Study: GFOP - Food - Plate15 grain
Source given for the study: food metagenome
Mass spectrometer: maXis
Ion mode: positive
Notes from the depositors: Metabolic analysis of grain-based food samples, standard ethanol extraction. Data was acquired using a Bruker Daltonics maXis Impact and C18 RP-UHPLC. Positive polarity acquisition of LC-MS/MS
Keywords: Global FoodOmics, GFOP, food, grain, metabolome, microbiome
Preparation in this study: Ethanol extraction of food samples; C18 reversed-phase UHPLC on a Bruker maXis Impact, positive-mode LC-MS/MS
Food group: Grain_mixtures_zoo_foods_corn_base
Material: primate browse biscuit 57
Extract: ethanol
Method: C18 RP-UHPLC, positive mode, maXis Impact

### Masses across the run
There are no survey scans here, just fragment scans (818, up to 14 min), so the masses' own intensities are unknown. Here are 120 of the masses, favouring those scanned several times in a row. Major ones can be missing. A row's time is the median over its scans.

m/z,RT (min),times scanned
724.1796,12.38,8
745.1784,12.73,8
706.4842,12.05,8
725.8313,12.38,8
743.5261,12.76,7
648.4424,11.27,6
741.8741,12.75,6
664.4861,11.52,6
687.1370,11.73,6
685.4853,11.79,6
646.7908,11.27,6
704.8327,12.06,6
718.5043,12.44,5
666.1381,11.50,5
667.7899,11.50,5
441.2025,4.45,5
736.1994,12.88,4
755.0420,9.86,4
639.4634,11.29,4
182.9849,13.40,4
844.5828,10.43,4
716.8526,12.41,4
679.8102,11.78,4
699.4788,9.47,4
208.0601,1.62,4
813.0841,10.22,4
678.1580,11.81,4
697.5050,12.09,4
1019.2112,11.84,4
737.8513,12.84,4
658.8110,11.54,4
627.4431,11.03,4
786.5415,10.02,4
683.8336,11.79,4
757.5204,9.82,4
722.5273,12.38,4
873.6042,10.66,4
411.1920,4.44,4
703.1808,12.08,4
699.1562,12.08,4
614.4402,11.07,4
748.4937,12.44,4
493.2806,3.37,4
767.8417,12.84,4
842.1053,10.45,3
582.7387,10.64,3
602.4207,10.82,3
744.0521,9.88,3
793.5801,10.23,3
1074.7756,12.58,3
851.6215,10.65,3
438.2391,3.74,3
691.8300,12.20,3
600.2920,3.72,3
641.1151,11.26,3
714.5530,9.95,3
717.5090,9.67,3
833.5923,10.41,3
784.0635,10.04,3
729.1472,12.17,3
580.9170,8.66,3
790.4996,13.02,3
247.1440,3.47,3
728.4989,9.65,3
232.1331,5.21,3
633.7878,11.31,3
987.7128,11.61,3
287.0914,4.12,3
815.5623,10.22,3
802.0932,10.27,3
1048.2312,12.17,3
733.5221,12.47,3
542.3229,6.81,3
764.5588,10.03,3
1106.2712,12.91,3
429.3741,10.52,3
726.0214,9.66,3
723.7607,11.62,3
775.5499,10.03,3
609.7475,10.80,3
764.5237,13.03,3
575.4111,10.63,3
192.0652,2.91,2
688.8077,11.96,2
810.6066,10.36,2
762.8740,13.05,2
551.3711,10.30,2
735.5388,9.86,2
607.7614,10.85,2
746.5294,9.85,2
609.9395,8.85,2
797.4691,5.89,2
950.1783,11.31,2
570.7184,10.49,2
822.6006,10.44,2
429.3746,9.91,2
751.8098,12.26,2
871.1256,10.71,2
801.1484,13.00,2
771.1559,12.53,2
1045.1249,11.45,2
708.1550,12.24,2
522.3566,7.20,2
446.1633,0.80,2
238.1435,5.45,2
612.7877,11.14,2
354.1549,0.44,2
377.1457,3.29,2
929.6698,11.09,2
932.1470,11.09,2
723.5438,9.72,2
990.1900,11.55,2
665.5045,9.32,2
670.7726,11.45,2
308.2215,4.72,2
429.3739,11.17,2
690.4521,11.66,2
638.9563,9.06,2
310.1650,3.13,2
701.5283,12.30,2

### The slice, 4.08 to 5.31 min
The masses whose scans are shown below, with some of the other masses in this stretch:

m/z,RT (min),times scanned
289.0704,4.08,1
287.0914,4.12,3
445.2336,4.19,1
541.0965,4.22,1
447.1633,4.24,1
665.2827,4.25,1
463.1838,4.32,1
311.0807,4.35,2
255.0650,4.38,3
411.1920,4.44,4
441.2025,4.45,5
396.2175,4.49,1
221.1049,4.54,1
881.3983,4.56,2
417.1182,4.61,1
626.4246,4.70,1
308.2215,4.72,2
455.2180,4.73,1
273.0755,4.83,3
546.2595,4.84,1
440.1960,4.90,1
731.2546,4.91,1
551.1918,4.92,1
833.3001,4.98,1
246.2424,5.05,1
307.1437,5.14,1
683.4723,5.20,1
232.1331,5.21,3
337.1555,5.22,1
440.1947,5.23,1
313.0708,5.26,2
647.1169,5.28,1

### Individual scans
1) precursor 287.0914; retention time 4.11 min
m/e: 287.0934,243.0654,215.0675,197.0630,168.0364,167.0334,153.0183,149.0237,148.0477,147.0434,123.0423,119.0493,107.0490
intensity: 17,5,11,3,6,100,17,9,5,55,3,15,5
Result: Level 2: Sakuranetin | C16H14O5 | [M+H]+ | COc1cc(O)c2c(c1)OC(c1ccc(O)cc1)CC2=O.
Fragment ions:
  107.0490 = C7H7O+
  119.0493 = C8H7O+
  147.0434 = C9H7O2+
  167.0334 = C8H7O4+
  287.0934 = C16H15O5+ precursor

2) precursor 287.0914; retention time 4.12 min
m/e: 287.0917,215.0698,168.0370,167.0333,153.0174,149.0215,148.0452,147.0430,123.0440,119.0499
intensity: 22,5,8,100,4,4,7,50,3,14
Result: Neutral formula C16H14O5 ([M+H]+); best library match Sakuranetin, SMILES c1c(OC)cc2c(c1O)C(=O)CC(c1ccc(O)cc1)O2. Class: Flavonoids.
Fragment ions:
  119.0499 = C8H7O+
  123.0440 = C7H7O2+
  147.0430 = C9H7O2+
  167.0333 = C8H7O4+
  287.0917 = C16H15O5+ precursor

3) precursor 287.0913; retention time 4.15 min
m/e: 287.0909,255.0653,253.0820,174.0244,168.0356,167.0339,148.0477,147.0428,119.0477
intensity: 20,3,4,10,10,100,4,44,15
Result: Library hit: Sakuranetin; C16H14O5; [M+H]+; COc1cc(O)c2c(c1)OC(c1ccc(O)cc1)CC2=O. (Phenylpropanoids and polyketides / Flavonoids).
Fragment ions:
  147.0428 = C9H7O2+
  167.0339 = C8H7O4+
  287.0909 = C16H15O5+ precursor

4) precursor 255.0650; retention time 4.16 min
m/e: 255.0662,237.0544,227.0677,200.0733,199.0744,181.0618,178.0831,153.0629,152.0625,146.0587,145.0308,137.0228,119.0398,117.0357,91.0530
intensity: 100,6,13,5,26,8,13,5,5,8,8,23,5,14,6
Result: Tentatively Daidzein, O=c1c(-c2ccc(O)cc2)coc2cc(O)ccc12 or a related isomer (C15H10O4, [M+H]+).

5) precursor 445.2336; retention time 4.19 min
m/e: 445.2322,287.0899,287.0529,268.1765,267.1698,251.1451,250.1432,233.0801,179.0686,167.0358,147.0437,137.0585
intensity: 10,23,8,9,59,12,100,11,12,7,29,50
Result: [M+H]+ of C24H32N2O6; best candidate, uncertain: JBIR-94, COc1cc(CCC(=O)NCCCCNC(=O)CCc2ccc(O)c(OC)c2)ccc1O. (p = 0.64). Likely class: Phenols.
Fragment ions:
  137.0585 = C8H9O2+
  147.0437 = C9H7O2+
  233.0801 = C13H13O4+
  250.1432 = C14H20NO3+
  267.1698 = C14H23N2O3+
  268.1765 = C11H26NO6+
  287.0529 = C15H11O6+
  287.0899 = C16H15O5+
  445.2322 = C24H33N2O6+ precursor
Possible structures for C24H32N2O6 [M+H]+ (probability):
  JBIR-94, COc1cc(CCC(=O)NCCCCNC(=O)CCc2ccc(O)c(OC)c2)ccc1O 0.64
  something else 0.36

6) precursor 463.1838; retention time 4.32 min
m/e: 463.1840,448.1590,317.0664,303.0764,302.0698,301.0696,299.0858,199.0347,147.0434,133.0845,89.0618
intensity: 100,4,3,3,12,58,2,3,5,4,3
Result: [M+Na]+ of C24H28N2O6, probably Diferuloyl putrescine, COc1cc(C=CC(=O)NCCCCNC(=O)C=Cc2ccc(O)c(OC)c2)ccc1O. (p = 0.80). Likely class: Cinnamic acids and derivatives. Another ion of the same compound would help confirm this.
Fragment ions:
  147.0434 = C9H7O2+ coumaroyl acylium
  199.0347 = C7H7N2O5+
  463.1840 = C24H28N2NaO6+ precursor

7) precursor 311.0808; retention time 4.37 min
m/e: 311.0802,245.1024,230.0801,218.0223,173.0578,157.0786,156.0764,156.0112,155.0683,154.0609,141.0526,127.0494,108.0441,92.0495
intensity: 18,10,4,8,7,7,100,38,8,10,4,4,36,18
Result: [M+H]+ of C12H14N4O4S, probably Sulfadimethoxine, COc1cc(NS(=O)(=O)c2ccc(N)cc2)nc(OC)n1. (p = 0.79).
Fragment ions:
  92.0495 = C6H6N+ from *c1ccc(N)cc1
  108.0441 = C6H6NO+
  154.0609 = C6H8N3O2+ from *Nc1cc(OC)nc(OC)n1
  156.0112 = C6H6NO2S+ from *S(=O)(=O)c1ccc(N)cc1
  156.0764 = C6H10N3O2+ from *Nc1cc(OC)nc(OC)n1
  218.0223 = C6H8N3O4S+ from *S(=O)(=O)Nc1cc(OC)nc(OC)n1
  245.1024 = C12H13N4O2+
  311.0802 = C12H15N4O4S+ precursor
Possible structures for C12H14N4O4S [M+H]+ (probability):
  Sulfadimethoxine, COc1cc(NS(=O)(=O)c2ccc(N)cc2)nc(OC)n1 0.79
  sulphamoprine, COc1cc(OC)nc(NS(=O)(=O)c2ccc(N)cc2)n1 0.09
  Sulfadoxine, COc1ncnc(NS(=O)(=O)c2ccc(N)cc2)c1OC 0.05
  something else 0.07

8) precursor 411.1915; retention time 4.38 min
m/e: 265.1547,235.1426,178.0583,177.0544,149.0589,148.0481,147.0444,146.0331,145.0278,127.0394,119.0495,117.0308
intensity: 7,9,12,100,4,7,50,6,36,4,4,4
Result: [M+H]+ of C23H26N2O5, probably COc1cc(C=CC(=O)NCCCCNC(=O)C=Cc2ccc(O)cc2)ccc1O. (p = 0.72).
Fragment ions:
  127.0394 = C6H7O3+
  145.0278 = C9H5O2+
  147.0444 = C9H7O2+ coumaroyl acylium
  149.0589 = C9H9O2+
  177.0544 = C10H9O3+ feruloyl acylium
  235.1426 = C13H19N2O2+ from *NCCCCNC(=O)C=Cc1ccc(O)cc1
  265.1547 = C14H21N2O3+
Possible structures for C23H26N2O5 [M+H]+ (probability):
  COc1cc(C=CC(=O)NCCCCNC(=O)C=Cc2ccc(O)cc2)ccc1O 0.72
  Coumaroyl feruloylputrescine, COc1cc(C=CC(=O)N(CCCCN)C(=O)C=Cc2ccc(O)cc2)ccc1O 0.04
  something else 0.24

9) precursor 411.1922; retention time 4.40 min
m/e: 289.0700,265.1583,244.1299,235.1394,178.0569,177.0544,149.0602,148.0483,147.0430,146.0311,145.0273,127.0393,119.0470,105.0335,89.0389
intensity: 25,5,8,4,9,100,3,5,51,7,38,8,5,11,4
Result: [M+H]+ of C23H26N2O5, probably COc1cc(C=CC(=O)NCCCCNC(=O)C=Cc2ccc(O)cc2)ccc1O. (p = 0.70). Likely class: Cinnamic acids and derivatives.
Fragment ions:
  105.0335 = C7H5O+
  127.0393 = C6H7O3+
  145.0273 = C9H5O2+
  147.0430 = C9H7O2+ coumaroyl acylium
  177.0544 = C10H9O3+ feruloyl acylium
  265.1583 = C19H21O+
Possible structures for C23H26N2O5 [M+H]+ (probability):
  COc1cc(C=CC(=O)NCCCCNC(=O)C=Cc2ccc(O)cc2)ccc1O 0.70
  Coumaroyl feruloylputrescine, COc1cc(C=CC(=O)N(CCCCN)C(=O)C=Cc2ccc(O)cc2)ccc1O 0.04
  something else 0.26

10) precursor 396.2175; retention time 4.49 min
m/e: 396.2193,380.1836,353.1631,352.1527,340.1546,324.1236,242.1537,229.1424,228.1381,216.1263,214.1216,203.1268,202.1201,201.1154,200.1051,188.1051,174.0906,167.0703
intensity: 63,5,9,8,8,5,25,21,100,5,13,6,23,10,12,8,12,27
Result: Tentative composition C24H30NO4+. (p = 0.87).
Fragment ions:
  167.0703 = C9H11O3+
  174.0906 = C11H12NO+
  201.1154 = C13H15NO+•
  203.1268 = C10H19O4+
  214.1216 = C14H16NO+
  228.1381 = C15H18NO+
  242.1537 = C16H20NO+
  324.1236 = C19H18NO4+
  340.1546 = C20H22NO4+
  352.1527 = C21H22NO4+
  380.1836 = C23H26NO4+
  396.2193 = C24H30NO4+ precursor

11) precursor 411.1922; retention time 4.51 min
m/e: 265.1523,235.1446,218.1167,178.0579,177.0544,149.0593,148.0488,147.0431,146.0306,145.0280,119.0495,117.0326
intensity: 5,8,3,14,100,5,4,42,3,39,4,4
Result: [M+H]+ of C23H26N2O5, probably COc1cc(C=CC(=O)NCCCCNC(=O)C=Cc2ccc(O)cc2)ccc1O. (p = 0.72).
Fragment ions:
  117.0326 = C8H5O+
  119.0495 = C8H7O+ from *C=Cc1ccc(O)cc1
  145.0280 = C9H5O2+
  147.0431 = C9H7O2+ coumaroyl acylium
  149.0593 = C9H9O2+
  177.0544 = C10H9O3+ feruloyl acylium
  235.1446 = C13H19N2O2+ from *NCCCCNC(=O)C=Cc1ccc(O)cc1
Possible structures for C23H26N2O5 [M+H]+ (probability):
  COc1cc(C=CC(=O)NCCCCNC(=O)C=Cc2ccc(O)cc2)ccc1O 0.72
  Coumaroyl feruloylputrescine, COc1cc(C=CC(=O)N(CCCCN)C(=O)C=Cc2ccc(O)cc2)ccc1O 0.04
  something else 0.24

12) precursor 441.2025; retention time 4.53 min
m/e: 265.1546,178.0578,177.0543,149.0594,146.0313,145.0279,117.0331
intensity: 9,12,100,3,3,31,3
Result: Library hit: Diferuloyl putrescine; C24H28N2O6; [M+H]+; COc1cc(C=CC(=O)NCCCCNC(=O)C=Cc2ccc(O)c(OC)c2)ccc1O.
Fragment ions:
  117.0331 = C8H5O+
  145.0279 = C9H5O2+
  149.0594 = C9H9O2+ from *C=Cc1ccc(O)c(OC)c1
  177.0543 = C10H9O3+ feruloyl acylium
  265.1546 = C14H21N2O3+ from *NCCCCNC(=O)C=Cc1ccc(O)c(OC)c1

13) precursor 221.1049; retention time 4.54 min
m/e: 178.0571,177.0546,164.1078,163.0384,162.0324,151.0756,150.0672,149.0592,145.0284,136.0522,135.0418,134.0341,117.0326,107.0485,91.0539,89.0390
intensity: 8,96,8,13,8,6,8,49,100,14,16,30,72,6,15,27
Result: Reads as calcium adduct ion (CaC6H19N3O3+). (p = 0.62)

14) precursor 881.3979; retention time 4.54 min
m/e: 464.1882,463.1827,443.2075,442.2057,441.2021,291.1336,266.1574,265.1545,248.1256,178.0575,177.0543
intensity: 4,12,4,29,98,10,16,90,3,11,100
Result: Composition C48H57N4O12+; not identified further. (p = 0.97). Likely class: Cinnamic acids and derivatives.
Fragment ions:
  177.0543 = C10H9O3+
  265.1545 = C14H21N2O3+
  291.1336 = C15H19N2O4+

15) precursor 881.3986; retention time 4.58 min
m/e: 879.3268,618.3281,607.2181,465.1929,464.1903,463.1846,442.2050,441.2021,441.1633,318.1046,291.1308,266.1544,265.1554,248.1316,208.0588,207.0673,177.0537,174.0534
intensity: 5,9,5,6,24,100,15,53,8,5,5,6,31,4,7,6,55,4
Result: Composition C48H57N4O12+; not identified further. This scan alone may not settle the call. (p = 0.95).
Fragment ions:
  177.0537 = C10H9O3+
  265.1554 = C14H21N2O3+
  266.1544 = C18H20NO+

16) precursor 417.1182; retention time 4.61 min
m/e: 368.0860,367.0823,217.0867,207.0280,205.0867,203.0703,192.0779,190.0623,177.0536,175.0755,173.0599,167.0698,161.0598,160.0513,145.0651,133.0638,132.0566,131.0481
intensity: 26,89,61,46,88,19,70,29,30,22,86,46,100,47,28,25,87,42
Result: Tentatively Cleomiscosin C, COc1cc(C2Oc3c(OC)cc4ccc(=O)oc4c3OC2CO)cc(OC)c1O or a related isomer (C21H20O9, [M+H]+). (p = 0.52).
Fragment ions:
  131.0481 = C9H7O+
  132.0566 = C9H8O+•
  133.0638 = C9H9O+
  145.0651 = C10H9O+
  160.0513 = C10H8O2+•
  161.0598 = C10H9O2+
  167.0698 = C9H11O3+
  173.0599 = C11H9O2+
  175.0755 = C11H11O2+
  177.0536 = C10H9O3+
  190.0623 = C11H10O3+•
  192.0779 = C11H12O3+•
  203.0703 = C12H11O3+
  205.0867 = C12H13O3+
  207.0280 = C10H7O5+
  217.0867 = C13H13O3+
  367.0823 = C20H15O7+
Possible structures for C21H20O9 [M+H]+ (probability):
  Cleomiscosin C, COc1cc(C2Oc3c(OC)cc4ccc(=O)oc4c3OC2CO)cc(OC)c1O 0.21
  Clemiscosin D, COc1cc(C2Oc3c(c(OC)cc4ccc(=O)oc34)OC2CO)cc(OC)c1O 0.08
  Aleuritin, COc1cc(C2Oc3c(OC)cc4oc(=O)ccc4c3OC2CO)cc(OC)c1O 0.07
  something else 0.64

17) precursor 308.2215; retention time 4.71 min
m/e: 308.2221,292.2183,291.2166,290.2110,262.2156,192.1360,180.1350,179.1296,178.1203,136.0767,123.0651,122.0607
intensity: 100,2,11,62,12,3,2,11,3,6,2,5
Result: Likely formula C18H29NO3 ([M+H]+, ion C18H30NO3+). This scan alone may not settle the call. (p = 0.91).
Fragment ions:
  122.0607 = C7H8NO+
  179.1296 = C11H17NO+•
  262.2156 = C17H28NO+
  290.2110 = C18H28NO2+
  308.2221 = C18H30NO3+ precursor
Possible structures for C18H29NO3 [M+H]+ (probability):
  1-hydroxy-12-(5-hydroxy-6-methylpyridin-2-yl)dodecan-6-one, Cc1nc(CCCCCCC(=O)CCCCCO)ccc1O 0.05
  12-(4-hydroxyanilino)dodecanoic acid, O=C(O)CCCCCCCCCCCNc1ccc(O)cc1 0.03
  O=C(O)CC1(CN2CC3(CCCCC3)CC2=O)CCCCC1 0.03
  something else 0.89

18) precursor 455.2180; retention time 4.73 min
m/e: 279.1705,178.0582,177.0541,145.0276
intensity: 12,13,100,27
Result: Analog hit: Diferuloyl putrescine | COc1cc(C=CC(=O)NCCCCNC(=O)C=Cc2ccc(O)c(OC)c2)ccc1O | [M+H]+ | delta +14.0157 | +CH2. Formula C25H30N2O6, [M+H]+. Likely change: one more CH2 (methylated form or homolog). The scaffold is a hypothesis.
Fragment ions:
  145.0276 = C9H5O2+
  177.0541 = C10H9O3+
  279.1705 = C15H23N2O3+

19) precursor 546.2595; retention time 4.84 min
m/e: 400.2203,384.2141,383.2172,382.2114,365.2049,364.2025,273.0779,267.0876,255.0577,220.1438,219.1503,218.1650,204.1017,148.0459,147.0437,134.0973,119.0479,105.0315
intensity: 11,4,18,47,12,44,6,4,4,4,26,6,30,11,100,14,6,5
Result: Likely formula C31H35N3O6 ([M+H]+, ion C31H36N3O6+). (p = 0.72).
Fragment ions:
  134.0973 = C9H12N+
  147.0437 = C9H7O2+
  204.1017 = C12H14NO2+
  218.1650 = C13H20N3+
  219.1503 = C13H19N2O+
  364.2025 = C22H26N3O2+
  382.2114 = C22H28N3O3+
  400.2203 = C22H30N3O4+

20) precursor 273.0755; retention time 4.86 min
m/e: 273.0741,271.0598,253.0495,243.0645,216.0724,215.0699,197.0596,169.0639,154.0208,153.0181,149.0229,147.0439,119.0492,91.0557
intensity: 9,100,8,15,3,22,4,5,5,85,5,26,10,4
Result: Likely formula C15H12O5 ([M+H]+, ion C15H13O5+). (p = 0.99).
Fragment ions:
  119.0492 = C8H7O+
  147.0439 = C9H7O2+
  149.0229 = C8H5O3+
  153.0181 = C7H5O4+
  169.0639 = C12H9O+
  215.0699 = C13H11O3+
  243.0645 = C14H11O4+
  273.0741 = C15H13O5+ precursor

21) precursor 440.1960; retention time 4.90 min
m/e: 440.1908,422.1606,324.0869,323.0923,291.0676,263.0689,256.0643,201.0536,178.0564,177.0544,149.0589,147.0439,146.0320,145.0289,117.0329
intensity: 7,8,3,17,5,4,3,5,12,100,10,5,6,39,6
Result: Likely metal adduct ion. (p = 0.59)

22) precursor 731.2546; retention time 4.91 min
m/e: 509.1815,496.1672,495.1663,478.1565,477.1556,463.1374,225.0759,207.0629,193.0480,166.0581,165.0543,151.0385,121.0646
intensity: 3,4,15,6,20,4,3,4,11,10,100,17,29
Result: Tentative composition C36H43O16+. (p = 0.69).
Fragment ions:
  121.0646 = C8H9O+
  151.0385 = C8H7O3+
  165.0543 = C9H9O3+
  193.0480 = C10H9O4+
  463.1374 = C26H23O8+
  477.1556 = C27H25O8+
  495.1663 = C27H27O9+

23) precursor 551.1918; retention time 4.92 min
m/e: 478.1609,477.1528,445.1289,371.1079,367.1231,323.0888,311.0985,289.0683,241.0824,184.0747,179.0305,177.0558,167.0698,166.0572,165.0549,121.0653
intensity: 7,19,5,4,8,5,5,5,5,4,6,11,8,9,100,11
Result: Tentative composition C30H31O10+. (p = 0.50).
Fragment ions:
  121.0653 = C8H9O+
  165.0549 = C9H9O3+
  167.0698 = C9H11O3+
  289.0683 = C15H13O6+
  311.0985 = C11H19O10+
  323.0888 = C19H15O5+
  371.1079 = C27H15O2+
  445.1289 = C26H21O7+
  477.1528 = C27H25O8+

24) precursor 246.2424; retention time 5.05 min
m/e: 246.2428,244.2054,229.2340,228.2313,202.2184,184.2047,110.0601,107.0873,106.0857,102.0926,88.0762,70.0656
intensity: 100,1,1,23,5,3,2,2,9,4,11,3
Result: Composition C14H32NO2+; not identified further. (p = 1.00).
Fragment ions:
  184.2047 = C12H26N+
  228.2313 = C14H30NO+
  246.2428 = C14H32NO2+ precursor

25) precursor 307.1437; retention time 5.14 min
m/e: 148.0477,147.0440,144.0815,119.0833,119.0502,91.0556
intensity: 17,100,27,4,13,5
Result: [M+H]+ of C19H18N2O2; best candidate, uncertain: O=C(C=Cc1ccc(O)cc1)NCCc1c[nH]c2ccccc12. (p = 0.57).
Fragment ions:
  144.0815 = C10H10N+
  147.0440 = C9H7O2+
Possible structures for C19H18N2O2 [M+H]+ (probability):
  O=C(C=Cc1ccc(O)cc1)NCCc1c[nH]c2ccccc12 0.57
  O=C(C=Cc1ccc(O)cc1)NCCc1cc2ccccc2[nH]1 0.03
  something else 0.40

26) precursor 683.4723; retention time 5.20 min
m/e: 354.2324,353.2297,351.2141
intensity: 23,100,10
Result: Tentative composition C36H68NaO10+. (p = 0.52)

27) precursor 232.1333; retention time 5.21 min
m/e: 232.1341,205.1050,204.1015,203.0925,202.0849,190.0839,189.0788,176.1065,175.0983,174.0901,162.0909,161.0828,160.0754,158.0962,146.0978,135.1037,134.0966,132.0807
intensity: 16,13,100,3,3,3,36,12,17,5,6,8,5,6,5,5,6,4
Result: Likely formula C14H17NO2 ([M+H]+, ion C14H18NO2+). (p = 0.71).
Fragment ions:
  132.0807 = C9H10N+
  134.0966 = C9H12N+
  158.0962 = C11H12N+
  160.0754 = C10H10NO+
  162.0909 = C10H12NO+
  174.0901 = C11H12NO+
  175.0983 = C11H13NO+•
  176.1065 = C11H14NO+
  189.0788 = C11H11NO2+•
  204.1015 = C12H14NO2+
  232.1341 = C14H18NO2+ precursor
Possible structures for C14H17NO2 [M+H]+ (probability):
  6-ethoxy-2,2,4-trimethylquinolin-8-one, CCOC1=CC(=O)C2=NC(C)(C)C=C(C)C2=C1 0.17
  something else 0.83

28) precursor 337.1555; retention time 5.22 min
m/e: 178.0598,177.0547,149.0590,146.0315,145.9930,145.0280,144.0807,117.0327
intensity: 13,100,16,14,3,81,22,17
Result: [M+H]+ of C20H20N2O3, probably COc1cc(C=CC(=O)NCCc2c[nH]c3ccccc23)ccc1O. (p = 0.75).
Fragment ions:
  117.0327 = C8H5O+
  144.0807 = C10H10N+ from *CCc1c[nH]c2ccccc12
  145.0280 = C9H5O2+
  149.0590 = C9H9O2+ from *C=Cc1ccc(O)c(OC)c1
  177.0547 = C10H9O3+ feruloyl acylium
Possible structures for C20H20N2O3 [M+H]+ (probability):
  COc1cc(C=CC(=O)NCCc2c[nH]c3ccccc23)ccc1O 0.75
  something else 0.25

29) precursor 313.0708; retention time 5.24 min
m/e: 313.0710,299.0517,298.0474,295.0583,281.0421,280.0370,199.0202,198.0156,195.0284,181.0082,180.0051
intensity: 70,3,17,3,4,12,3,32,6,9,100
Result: Likely formula C17H12O6 ([M+H]+, ion C17H13O6+). (p = 1.00).
Fragment ions:
  195.0284 = C9H7O5+
  198.0156 = C8H6O6+•
  298.0474 = C16H10O6+•
  313.0710 = C17H13O6+ precursor
Possible structures for C17H12O6 [M+H]+ (probability):
  Betavulgarin, COc1c2c(cc3occ(-c4ccccc4O)c(=O)c13)OCO2 0.49
  something else 0.51

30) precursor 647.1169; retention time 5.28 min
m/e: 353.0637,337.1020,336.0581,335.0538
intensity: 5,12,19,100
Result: Comes out with scan 29, and together they fit one molecule, C17H12O6, as [M+H]+ there and [2M+Na]+ here. The ion is then C34H24NaO12+.

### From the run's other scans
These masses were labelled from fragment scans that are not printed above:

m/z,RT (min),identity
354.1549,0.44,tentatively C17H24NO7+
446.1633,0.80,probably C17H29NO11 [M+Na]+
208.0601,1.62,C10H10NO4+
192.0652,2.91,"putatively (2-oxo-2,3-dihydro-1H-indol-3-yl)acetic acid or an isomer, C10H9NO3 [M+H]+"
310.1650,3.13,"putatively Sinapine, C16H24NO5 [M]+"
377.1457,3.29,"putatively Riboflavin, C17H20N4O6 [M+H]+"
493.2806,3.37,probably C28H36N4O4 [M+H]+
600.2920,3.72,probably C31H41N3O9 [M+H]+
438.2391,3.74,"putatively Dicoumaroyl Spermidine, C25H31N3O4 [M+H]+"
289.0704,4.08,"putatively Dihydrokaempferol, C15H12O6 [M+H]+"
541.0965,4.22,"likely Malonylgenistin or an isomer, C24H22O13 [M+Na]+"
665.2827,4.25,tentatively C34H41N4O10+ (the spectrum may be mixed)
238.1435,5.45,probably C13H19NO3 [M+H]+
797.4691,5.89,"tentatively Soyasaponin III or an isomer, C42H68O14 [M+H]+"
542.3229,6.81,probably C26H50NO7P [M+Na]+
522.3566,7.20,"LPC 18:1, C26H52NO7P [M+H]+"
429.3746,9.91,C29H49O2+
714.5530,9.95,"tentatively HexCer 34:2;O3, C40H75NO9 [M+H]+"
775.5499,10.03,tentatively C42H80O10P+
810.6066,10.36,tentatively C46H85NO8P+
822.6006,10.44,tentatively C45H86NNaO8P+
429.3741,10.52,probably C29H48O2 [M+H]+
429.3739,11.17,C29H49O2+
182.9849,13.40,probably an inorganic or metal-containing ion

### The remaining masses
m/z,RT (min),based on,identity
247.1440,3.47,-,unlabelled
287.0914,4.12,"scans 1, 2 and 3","putatively Sakuranetin, C16H14O5 [M+H]+"
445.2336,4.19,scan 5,"tentatively JBIR-94, C24H32N2O6 [M+H]+"
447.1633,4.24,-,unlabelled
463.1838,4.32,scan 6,"likely Diferuloyl putrescine, C24H28N2O6 [M+Na]+"
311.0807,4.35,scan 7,"likely Sulfadimethoxine, C12H14N4O4S [M+H]+, often an added standard"
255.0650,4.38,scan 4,"tentatively Daidzein or an isomer, C15H10O4 [M+H]+"
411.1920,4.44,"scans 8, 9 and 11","likely COc1cc(C=CC(=O)NCCCCNC(=O)C=Cc2ccc(O)cc2)ccc1O, C23H26N2O5 [M+H]+"
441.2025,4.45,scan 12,"putatively Diferuloyl putrescine, C24H28N2O6 [M+H]+"
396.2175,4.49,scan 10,tentatively C24H30NO4+
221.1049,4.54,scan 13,probably a calcium adduct ion
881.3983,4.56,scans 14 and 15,C48H57N4O12+
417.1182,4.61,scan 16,"tentatively Cleomiscosin C or an isomer, C21H20O9 [M+H]+"
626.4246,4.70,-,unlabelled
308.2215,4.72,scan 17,probably C18H29NO3 [M+H]+
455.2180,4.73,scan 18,probably C25H30N2O6 [M+H]+
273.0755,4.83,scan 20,probably C15H12O5 [M+H]+
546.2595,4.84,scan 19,probably C31H35N3O6 [M+H]+
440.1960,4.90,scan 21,probably a metal adduct ion
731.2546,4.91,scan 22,tentatively C36H43O16+
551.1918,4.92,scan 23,tentatively C30H31O10+
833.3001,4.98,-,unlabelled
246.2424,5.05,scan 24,C14H32NO2+
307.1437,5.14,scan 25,"tentatively O=C(C=Cc1ccc(O)cc1)NCCc1c[nH]c2ccccc12, C19H18N2O2 [M+H]+"
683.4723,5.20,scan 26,tentatively C36H68NaO10+
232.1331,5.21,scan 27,probably C14H17NO2 [M+H]+
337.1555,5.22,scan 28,"likely COc1cc(C=CC(=O)NCCc2c[nH]c3ccccc23)ccc1O, C20H20N2O3 [M+H]+"
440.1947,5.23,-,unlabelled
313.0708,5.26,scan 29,probably C17H12O6 [M+H]+
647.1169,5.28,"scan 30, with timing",probably [2M+Na]+ of the molecule that gives 313.0708 (C17H12O6)
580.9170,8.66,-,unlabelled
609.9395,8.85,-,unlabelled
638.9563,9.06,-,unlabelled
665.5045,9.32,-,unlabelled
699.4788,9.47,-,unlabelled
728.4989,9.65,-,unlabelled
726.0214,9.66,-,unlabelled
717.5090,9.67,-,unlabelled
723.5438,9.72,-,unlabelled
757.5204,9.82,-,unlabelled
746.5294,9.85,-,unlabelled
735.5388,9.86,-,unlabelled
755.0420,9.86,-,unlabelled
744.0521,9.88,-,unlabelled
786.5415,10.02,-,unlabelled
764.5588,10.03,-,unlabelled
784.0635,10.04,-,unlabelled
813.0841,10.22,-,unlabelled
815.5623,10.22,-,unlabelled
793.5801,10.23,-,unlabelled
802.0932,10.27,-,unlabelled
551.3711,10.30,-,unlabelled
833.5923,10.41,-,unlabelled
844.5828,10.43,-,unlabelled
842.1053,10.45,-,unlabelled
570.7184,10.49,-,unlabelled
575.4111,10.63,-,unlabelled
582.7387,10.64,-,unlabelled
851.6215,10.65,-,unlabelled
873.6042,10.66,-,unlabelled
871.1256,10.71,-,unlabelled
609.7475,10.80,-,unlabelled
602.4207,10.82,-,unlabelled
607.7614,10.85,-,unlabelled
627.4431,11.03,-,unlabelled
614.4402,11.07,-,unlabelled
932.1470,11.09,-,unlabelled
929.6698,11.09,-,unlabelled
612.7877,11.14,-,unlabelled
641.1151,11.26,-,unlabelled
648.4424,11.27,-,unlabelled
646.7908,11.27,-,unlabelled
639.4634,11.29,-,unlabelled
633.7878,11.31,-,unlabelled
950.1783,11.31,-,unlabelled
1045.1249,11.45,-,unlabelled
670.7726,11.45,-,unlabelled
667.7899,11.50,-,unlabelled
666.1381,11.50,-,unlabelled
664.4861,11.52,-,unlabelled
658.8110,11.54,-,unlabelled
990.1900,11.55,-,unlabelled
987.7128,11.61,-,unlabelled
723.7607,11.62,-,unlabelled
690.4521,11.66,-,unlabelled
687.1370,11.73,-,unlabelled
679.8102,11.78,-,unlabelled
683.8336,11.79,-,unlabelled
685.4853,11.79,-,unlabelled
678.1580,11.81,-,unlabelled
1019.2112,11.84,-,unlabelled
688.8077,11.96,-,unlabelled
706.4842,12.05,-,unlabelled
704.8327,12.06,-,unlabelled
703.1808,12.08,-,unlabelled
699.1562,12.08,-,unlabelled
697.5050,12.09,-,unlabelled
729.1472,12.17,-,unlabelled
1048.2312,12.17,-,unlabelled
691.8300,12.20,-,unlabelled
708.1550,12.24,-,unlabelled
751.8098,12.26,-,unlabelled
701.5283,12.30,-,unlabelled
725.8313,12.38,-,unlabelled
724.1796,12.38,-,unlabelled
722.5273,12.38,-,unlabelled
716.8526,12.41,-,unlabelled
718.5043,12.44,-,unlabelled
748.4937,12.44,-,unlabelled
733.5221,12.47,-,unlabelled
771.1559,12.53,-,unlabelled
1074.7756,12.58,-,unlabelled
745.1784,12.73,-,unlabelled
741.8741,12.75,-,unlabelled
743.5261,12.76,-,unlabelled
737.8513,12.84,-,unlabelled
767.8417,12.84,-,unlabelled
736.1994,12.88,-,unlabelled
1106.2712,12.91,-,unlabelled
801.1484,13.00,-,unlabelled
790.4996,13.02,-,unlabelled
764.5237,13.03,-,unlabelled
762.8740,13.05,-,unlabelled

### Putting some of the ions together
- At 5.26 min, 2 masses probably come from one molecule, C17H12O6: 313.0708 [M+H]+ and 647.1169 [2M+Na]+.